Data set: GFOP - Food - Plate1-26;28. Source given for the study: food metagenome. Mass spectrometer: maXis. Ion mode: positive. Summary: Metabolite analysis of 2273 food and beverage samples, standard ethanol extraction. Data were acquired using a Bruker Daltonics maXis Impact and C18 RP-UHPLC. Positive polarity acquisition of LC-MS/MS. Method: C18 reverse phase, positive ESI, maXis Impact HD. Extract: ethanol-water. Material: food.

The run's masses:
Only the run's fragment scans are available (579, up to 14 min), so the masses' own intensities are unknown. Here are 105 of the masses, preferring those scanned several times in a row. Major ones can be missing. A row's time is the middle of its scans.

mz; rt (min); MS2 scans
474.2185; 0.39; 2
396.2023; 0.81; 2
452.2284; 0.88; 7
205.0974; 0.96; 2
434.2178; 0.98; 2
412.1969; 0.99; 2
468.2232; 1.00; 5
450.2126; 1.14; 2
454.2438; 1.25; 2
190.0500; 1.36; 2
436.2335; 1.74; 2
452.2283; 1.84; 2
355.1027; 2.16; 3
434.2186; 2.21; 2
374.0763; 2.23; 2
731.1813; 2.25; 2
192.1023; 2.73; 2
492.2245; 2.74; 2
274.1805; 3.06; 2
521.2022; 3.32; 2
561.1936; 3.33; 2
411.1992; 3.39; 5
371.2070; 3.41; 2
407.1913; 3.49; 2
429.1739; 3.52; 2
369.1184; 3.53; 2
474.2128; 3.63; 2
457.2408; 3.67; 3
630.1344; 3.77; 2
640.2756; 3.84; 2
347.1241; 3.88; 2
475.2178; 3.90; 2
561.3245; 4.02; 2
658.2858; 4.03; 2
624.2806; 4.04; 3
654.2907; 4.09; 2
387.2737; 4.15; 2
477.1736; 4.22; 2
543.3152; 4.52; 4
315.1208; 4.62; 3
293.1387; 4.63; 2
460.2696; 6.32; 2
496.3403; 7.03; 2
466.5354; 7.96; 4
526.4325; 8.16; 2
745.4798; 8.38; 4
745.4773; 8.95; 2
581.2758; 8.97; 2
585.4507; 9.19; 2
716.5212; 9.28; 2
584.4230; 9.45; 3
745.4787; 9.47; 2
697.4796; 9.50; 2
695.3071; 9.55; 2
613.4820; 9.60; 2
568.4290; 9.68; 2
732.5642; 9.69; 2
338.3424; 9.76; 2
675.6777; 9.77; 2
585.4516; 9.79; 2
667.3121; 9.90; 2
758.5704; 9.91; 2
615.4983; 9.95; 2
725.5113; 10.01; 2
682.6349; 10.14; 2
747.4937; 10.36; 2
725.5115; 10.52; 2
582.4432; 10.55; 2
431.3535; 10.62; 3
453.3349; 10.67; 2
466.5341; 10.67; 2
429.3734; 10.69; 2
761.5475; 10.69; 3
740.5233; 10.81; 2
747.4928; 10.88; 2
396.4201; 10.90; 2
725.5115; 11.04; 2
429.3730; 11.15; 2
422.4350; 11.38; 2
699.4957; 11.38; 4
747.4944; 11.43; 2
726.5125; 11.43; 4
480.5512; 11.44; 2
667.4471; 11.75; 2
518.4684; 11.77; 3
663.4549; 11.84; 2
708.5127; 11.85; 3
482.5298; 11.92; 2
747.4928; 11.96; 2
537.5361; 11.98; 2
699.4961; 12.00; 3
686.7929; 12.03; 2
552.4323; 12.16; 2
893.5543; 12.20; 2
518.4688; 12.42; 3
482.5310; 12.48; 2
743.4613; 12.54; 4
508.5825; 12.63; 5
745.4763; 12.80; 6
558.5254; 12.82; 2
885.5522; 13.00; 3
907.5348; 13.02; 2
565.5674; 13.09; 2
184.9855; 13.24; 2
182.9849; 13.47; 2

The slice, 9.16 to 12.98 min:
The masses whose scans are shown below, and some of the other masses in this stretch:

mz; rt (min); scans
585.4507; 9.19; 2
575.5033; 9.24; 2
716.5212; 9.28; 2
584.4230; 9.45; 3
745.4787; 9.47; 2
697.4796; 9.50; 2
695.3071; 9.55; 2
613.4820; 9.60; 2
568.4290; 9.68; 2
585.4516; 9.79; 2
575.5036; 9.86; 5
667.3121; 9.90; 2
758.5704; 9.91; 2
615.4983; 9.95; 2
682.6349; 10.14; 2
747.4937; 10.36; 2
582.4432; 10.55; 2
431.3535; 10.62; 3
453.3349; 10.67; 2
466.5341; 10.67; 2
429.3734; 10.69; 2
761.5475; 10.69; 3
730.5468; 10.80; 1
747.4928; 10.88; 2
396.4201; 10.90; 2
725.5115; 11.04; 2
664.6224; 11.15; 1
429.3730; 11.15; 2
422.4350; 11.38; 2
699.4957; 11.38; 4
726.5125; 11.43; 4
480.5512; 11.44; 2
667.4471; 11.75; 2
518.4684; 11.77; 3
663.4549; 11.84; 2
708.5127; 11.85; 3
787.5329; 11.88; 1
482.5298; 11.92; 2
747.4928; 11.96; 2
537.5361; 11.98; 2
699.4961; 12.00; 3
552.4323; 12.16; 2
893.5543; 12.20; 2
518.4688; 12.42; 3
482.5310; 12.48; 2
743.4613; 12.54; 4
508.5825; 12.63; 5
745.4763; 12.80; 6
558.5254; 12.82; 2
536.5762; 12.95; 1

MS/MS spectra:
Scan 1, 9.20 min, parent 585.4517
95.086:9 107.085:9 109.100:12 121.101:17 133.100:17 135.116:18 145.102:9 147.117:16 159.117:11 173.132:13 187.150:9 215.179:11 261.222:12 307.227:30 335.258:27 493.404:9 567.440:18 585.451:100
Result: Best ion formula, uncertain: C37H61O5+.
Peak formulas, by exact mass: 95.086 C7H11+ | 107.085 C8H11+ | 109.100 C8H13+ | 121.101 C9H13+ | 133.100 C10H13+ | 135.116 C10H15+ | 145.102 C11H13+ | 147.117 C11H15+ | 159.117 C12H15+ | 173.132 C13H17+ | 215.179 C16H23+ | 261.222 C18H29O+ | 307.227 C19H31O3+ | 335.258 C21H35O3+ | 493.404 C34H53O2+ (C3H8O3 lost) | 567.440 C37H59O4+ (H2O lost) | 585.451 C37H61O5+ (precursor)

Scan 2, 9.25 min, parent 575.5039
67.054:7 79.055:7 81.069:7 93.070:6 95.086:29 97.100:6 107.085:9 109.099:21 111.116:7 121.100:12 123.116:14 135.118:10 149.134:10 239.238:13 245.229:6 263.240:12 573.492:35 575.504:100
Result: Best ion formula, uncertain: C37H67O4+. The call may need more than this one scan.

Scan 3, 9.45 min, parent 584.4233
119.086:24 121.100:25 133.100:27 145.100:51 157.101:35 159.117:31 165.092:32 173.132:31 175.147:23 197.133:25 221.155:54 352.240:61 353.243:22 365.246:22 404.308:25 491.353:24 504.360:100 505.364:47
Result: By mass alone: 173.132 C13H17+, 165.092 C10H13O2+, 159.117 C12H15+, 157.101 C12H13+, 133.100 C10H13+, 119.086 C9H11+.

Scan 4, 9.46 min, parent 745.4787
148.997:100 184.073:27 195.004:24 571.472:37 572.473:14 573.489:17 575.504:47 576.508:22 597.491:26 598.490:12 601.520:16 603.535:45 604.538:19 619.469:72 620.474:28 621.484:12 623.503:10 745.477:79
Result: Likely formula C41H71O8P ([M+Na]+, ion C41H71NaO8P+). Class: Glycerophospholipids. A better scan would help confirm this.
Peak formulas, by exact mass: 148.997 C2H7NaO4P+ | 195.004 C3H9NaO6P+ | 573.489 C37H65O4+ | 575.504 C37H67O4+ | 601.520 C39H69O4+ | 603.535 C39H71O4+ | 621.484 C39H66NaO4+ | 623.503 C39H68NaO4+ | 745.477 C41H71NaO8P+ (precursor)

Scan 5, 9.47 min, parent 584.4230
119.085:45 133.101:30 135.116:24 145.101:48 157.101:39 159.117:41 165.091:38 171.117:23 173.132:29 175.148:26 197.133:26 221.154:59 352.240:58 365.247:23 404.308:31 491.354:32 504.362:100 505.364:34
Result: By mass alone: 173.132 C13H17+, 171.117 C13H15+, 159.117 C12H15+, 157.101 C12H13+, 145.101 C11H13+, 135.116 C10H15+, 133.101 C10H13+, 119.085 C9H11+.

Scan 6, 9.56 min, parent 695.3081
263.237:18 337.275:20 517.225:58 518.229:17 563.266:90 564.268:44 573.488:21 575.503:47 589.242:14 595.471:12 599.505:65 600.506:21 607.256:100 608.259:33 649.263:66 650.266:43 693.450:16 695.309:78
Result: Mass differences fit C2H6O to 649.263, C5H8O4 to 563.266.

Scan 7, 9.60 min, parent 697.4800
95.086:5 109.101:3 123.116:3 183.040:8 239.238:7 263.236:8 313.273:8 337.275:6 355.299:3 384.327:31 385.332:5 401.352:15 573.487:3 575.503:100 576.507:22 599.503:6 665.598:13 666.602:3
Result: Likely formula C39H69O8P ([M+H]+, ion C39H70O8P+).
Peak formulas, by exact mass: 95.086 C7H11+ | 239.238 C16H31O+ | 263.236 C18H31O+ | 313.273 C19H37O3+ | 337.275 C21H37O3+ | 575.503 C37H67O4+ | 599.503 C39H67O4+ (H3PO4 lost)

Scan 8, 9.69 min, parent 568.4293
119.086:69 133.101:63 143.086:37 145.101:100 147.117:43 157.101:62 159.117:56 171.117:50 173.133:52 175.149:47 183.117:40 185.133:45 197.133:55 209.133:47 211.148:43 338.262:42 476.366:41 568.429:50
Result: By mass alone: 173.133 C13H17+, 171.117 C13H15+, 159.117 C12H15+, 157.101 C12H13+, 147.117 C11H15+, 145.101 C11H13+, 143.086 C11H11+, 133.101 C10H13+, 119.086 C9H11+.

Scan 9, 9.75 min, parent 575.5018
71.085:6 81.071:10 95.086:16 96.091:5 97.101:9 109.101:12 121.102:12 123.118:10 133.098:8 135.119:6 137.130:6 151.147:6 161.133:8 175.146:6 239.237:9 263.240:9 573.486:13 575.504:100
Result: Best ion formula, uncertain: C37H67O4+. A better scan would help confirm this.

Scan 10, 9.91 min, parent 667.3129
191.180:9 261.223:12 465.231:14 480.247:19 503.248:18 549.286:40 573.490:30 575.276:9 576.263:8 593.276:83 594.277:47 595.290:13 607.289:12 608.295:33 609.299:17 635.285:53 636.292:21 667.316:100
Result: Likely formula C38H42N4O7 ([M+H]+, ion C38H43N4O7+). Class: Tetrapyrroles and derivatives.
Peak formulas, by exact mass: 191.180 C14H23+ | 480.247 C27H34N3O5+ | 575.276 C33H39N2O7+ (C5H4N2 lost) | 576.263 C36H36N2O5+• | 593.276 C35H37N4O5+ (C3H6O2 lost) | 595.290 C35H39N4O5+ (C3H4O2 lost) | 607.289 C36H39N4O5+ (C2H4O2 lost) | 609.299 C37H41N2O6+ (CH2N2O lost) | 635.285 C37H39N4O6+ (CH4O lost) | 636.292 C37H40N4O6+• | 667.316 C38H43N4O7+ (precursor)
Candidates for C38H42N4O7 [M+H]+, with the chance of each: COC(=O)CCC1=C(C)c2cc3[nH]c(cc4nc(cc5[nH]c(cc1n2)c(C)c5CCC(=O)OC)C(CCC(=O)OC)=C4C)c(C)c3C(C)=O: 0.22 | C=Cc1c2[nH]c(c1C)C=C1N=C(C(=C(O)C(=O)OC)C3=NC(=CC4=NC(=C2)C(C)=C4CC)C(C)=C3C(=O)OC)C(CCC(=O)OCC)C1C: 0.05 | CCC1=C(C)C2=NC1=CC1=C(C)C3=C(O)C(C)(C(=O)OC)C(=C4NC(=CC5=NC(=C2)C(CC(=O)OC)=C5C)C(C)C4CCC(=O)OC)C3=N1: 0.04 | something else: 0.69

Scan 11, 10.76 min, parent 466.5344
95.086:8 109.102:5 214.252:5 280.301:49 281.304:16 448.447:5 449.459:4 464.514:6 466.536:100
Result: By mass alone: 109.102 C8H13+, 95.086 C7H11+.

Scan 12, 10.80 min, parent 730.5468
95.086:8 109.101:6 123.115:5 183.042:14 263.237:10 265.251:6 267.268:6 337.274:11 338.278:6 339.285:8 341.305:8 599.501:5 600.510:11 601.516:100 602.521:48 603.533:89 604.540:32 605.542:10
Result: By mass alone: 109.101 C8H13+, 95.086 C7H11+.

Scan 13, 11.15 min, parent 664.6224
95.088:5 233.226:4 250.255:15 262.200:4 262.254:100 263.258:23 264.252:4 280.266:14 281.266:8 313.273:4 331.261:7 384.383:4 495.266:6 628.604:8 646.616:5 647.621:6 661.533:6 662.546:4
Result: Best ion formula, uncertain: C42H82NO4+.

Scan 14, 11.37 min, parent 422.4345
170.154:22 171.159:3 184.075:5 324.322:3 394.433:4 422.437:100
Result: Tentative formulas, best first: C28H56NO+ 0.12. By mass alone: 170.154 C10H20NO+.

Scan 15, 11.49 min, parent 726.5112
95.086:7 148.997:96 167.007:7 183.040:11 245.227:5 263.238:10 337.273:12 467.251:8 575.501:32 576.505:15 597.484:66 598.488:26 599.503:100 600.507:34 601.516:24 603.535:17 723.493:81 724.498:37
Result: Best ion formula, uncertain: C41H74O8P+. The selected precursor is its M+1 isotope peak.

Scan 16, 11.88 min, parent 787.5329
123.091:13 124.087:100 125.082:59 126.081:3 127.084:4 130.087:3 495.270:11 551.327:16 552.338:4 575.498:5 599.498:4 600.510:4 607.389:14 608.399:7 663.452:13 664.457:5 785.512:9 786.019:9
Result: By mass alone: 125.082 C5H9N4+, 124.087 C6H10N3+, 123.091 C7H11N2+.

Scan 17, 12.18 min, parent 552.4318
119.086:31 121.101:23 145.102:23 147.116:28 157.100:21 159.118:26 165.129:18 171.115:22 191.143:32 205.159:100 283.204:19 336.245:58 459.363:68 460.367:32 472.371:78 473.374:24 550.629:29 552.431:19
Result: By mass alone: 145.102 C11H13+, 121.101 C9H13+, 119.086 C9H11+.

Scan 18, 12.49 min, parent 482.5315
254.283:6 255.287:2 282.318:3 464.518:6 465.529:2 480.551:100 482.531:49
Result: Likely inorganic or metal-containing ion.

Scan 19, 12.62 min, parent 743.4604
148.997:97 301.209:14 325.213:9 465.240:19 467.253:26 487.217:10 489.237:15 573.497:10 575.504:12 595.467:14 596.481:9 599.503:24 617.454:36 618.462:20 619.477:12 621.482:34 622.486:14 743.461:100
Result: Likely formula C41H69O8P ([M+Na]+, ion C41H69NaO8P+).
Peak formulas, by exact mass: 148.997 C2H7NaO4P+ | 467.253 C23H41NaO6P+ | 489.237 C25H39NaO6P+ | 575.504 C37H67O4+ | 621.482 C39H66NaO4+ | 743.461 C41H69NaO8P+ (precursor)
Candidates for C41H69O8P [M+Na]+, with the chance of each: CCC=CCC=CCC=CCCCCCCCC(=O)OCC(COP(=O)(O)OCC)OC(=O)CCCCCCCC=CCC=CCC=CCC: 0.52 | CCC=CCC=CCC=CCCCCCCCCCC(=O)OC(COC(=O)CCCCCC=CCC=CCC=CCC)COP(=O)(O)OCC: 0.11 | something else: 0.37

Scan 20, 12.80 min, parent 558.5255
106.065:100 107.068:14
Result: Best ion formula, uncertain: C37H68NO2+.
Peak formulas, by exact mass: 106.065 C7H8N+

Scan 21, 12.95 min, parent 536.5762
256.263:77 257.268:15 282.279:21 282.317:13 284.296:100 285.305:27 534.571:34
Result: Best ion formula, uncertain: C36H74NO+.
Peak formulas, by exact mass: 256.263 C16H34NO+ | 282.279 C18H36NO+ | 282.317 C19H40N+ | 284.296 C18H38NO+
Candidates for C36H73NO [M+H]+, with the chance of each: N-octadecyloctadecanamide, CCCCCCCCCCCCCCCCCCNC(=O)CCCCCCCCCCCCCCCCC: 0.13 | CCCCCCCCCCCCCCCCCCCCNC(=O)CCCCCCCCCCCCCCC (in silico): 0.13 | something else: 0.74

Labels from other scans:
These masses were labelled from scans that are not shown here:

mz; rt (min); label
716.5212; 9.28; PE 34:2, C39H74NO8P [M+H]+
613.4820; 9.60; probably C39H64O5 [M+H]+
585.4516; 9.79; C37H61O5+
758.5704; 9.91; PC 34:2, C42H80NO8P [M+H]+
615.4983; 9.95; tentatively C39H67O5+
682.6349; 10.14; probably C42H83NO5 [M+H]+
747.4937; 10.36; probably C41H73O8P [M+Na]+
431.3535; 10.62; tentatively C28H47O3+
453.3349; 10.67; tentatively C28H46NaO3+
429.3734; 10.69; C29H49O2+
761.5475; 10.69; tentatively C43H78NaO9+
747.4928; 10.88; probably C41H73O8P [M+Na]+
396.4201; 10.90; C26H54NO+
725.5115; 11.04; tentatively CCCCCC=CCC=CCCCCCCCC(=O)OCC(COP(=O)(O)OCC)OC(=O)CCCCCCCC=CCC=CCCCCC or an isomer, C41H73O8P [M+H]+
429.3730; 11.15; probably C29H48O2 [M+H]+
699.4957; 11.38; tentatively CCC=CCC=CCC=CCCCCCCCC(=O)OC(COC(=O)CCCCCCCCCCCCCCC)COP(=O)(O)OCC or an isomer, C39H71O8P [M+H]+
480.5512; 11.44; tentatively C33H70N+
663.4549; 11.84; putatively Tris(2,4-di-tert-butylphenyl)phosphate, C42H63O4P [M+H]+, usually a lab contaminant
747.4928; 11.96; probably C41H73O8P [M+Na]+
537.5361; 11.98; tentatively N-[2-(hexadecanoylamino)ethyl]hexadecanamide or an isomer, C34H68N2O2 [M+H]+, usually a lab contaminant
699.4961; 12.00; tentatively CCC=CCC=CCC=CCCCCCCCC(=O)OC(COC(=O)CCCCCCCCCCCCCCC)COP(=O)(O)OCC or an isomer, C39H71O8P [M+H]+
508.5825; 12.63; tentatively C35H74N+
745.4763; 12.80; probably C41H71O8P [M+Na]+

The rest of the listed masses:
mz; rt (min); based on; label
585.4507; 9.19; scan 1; tentatively C37H61O5+
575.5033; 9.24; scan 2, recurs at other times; tentatively C37H67O4+ (perhaps background, or a peak's tail)
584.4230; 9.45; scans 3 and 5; not assigned
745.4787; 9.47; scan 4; probably C41H71O8P [M+Na]+
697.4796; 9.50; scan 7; probably C39H69O8P [M+H]+
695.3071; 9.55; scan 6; not assigned
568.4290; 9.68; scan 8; not assigned
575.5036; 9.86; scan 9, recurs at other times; tentatively C37H67O4+ (perhaps background, or a peak's tail)
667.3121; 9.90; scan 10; probably C38H42N4O7 [M+H]+
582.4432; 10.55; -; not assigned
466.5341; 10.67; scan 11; not assigned
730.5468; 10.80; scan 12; not assigned
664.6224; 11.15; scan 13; tentatively C42H82NO4+
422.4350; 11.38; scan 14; not assigned
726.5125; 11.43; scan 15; perhaps an isotope peak of C41H74O8P+
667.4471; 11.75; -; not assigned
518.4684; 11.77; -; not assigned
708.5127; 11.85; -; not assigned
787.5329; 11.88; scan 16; not assigned
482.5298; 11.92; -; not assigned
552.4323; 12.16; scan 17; not assigned
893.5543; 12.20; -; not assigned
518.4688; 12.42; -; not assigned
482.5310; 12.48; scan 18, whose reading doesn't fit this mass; not assigned
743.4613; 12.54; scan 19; probably C41H69O8P [M+Na]+
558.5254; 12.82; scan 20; tentatively C37H68NO2+
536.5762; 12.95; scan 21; tentatively C36H74NO+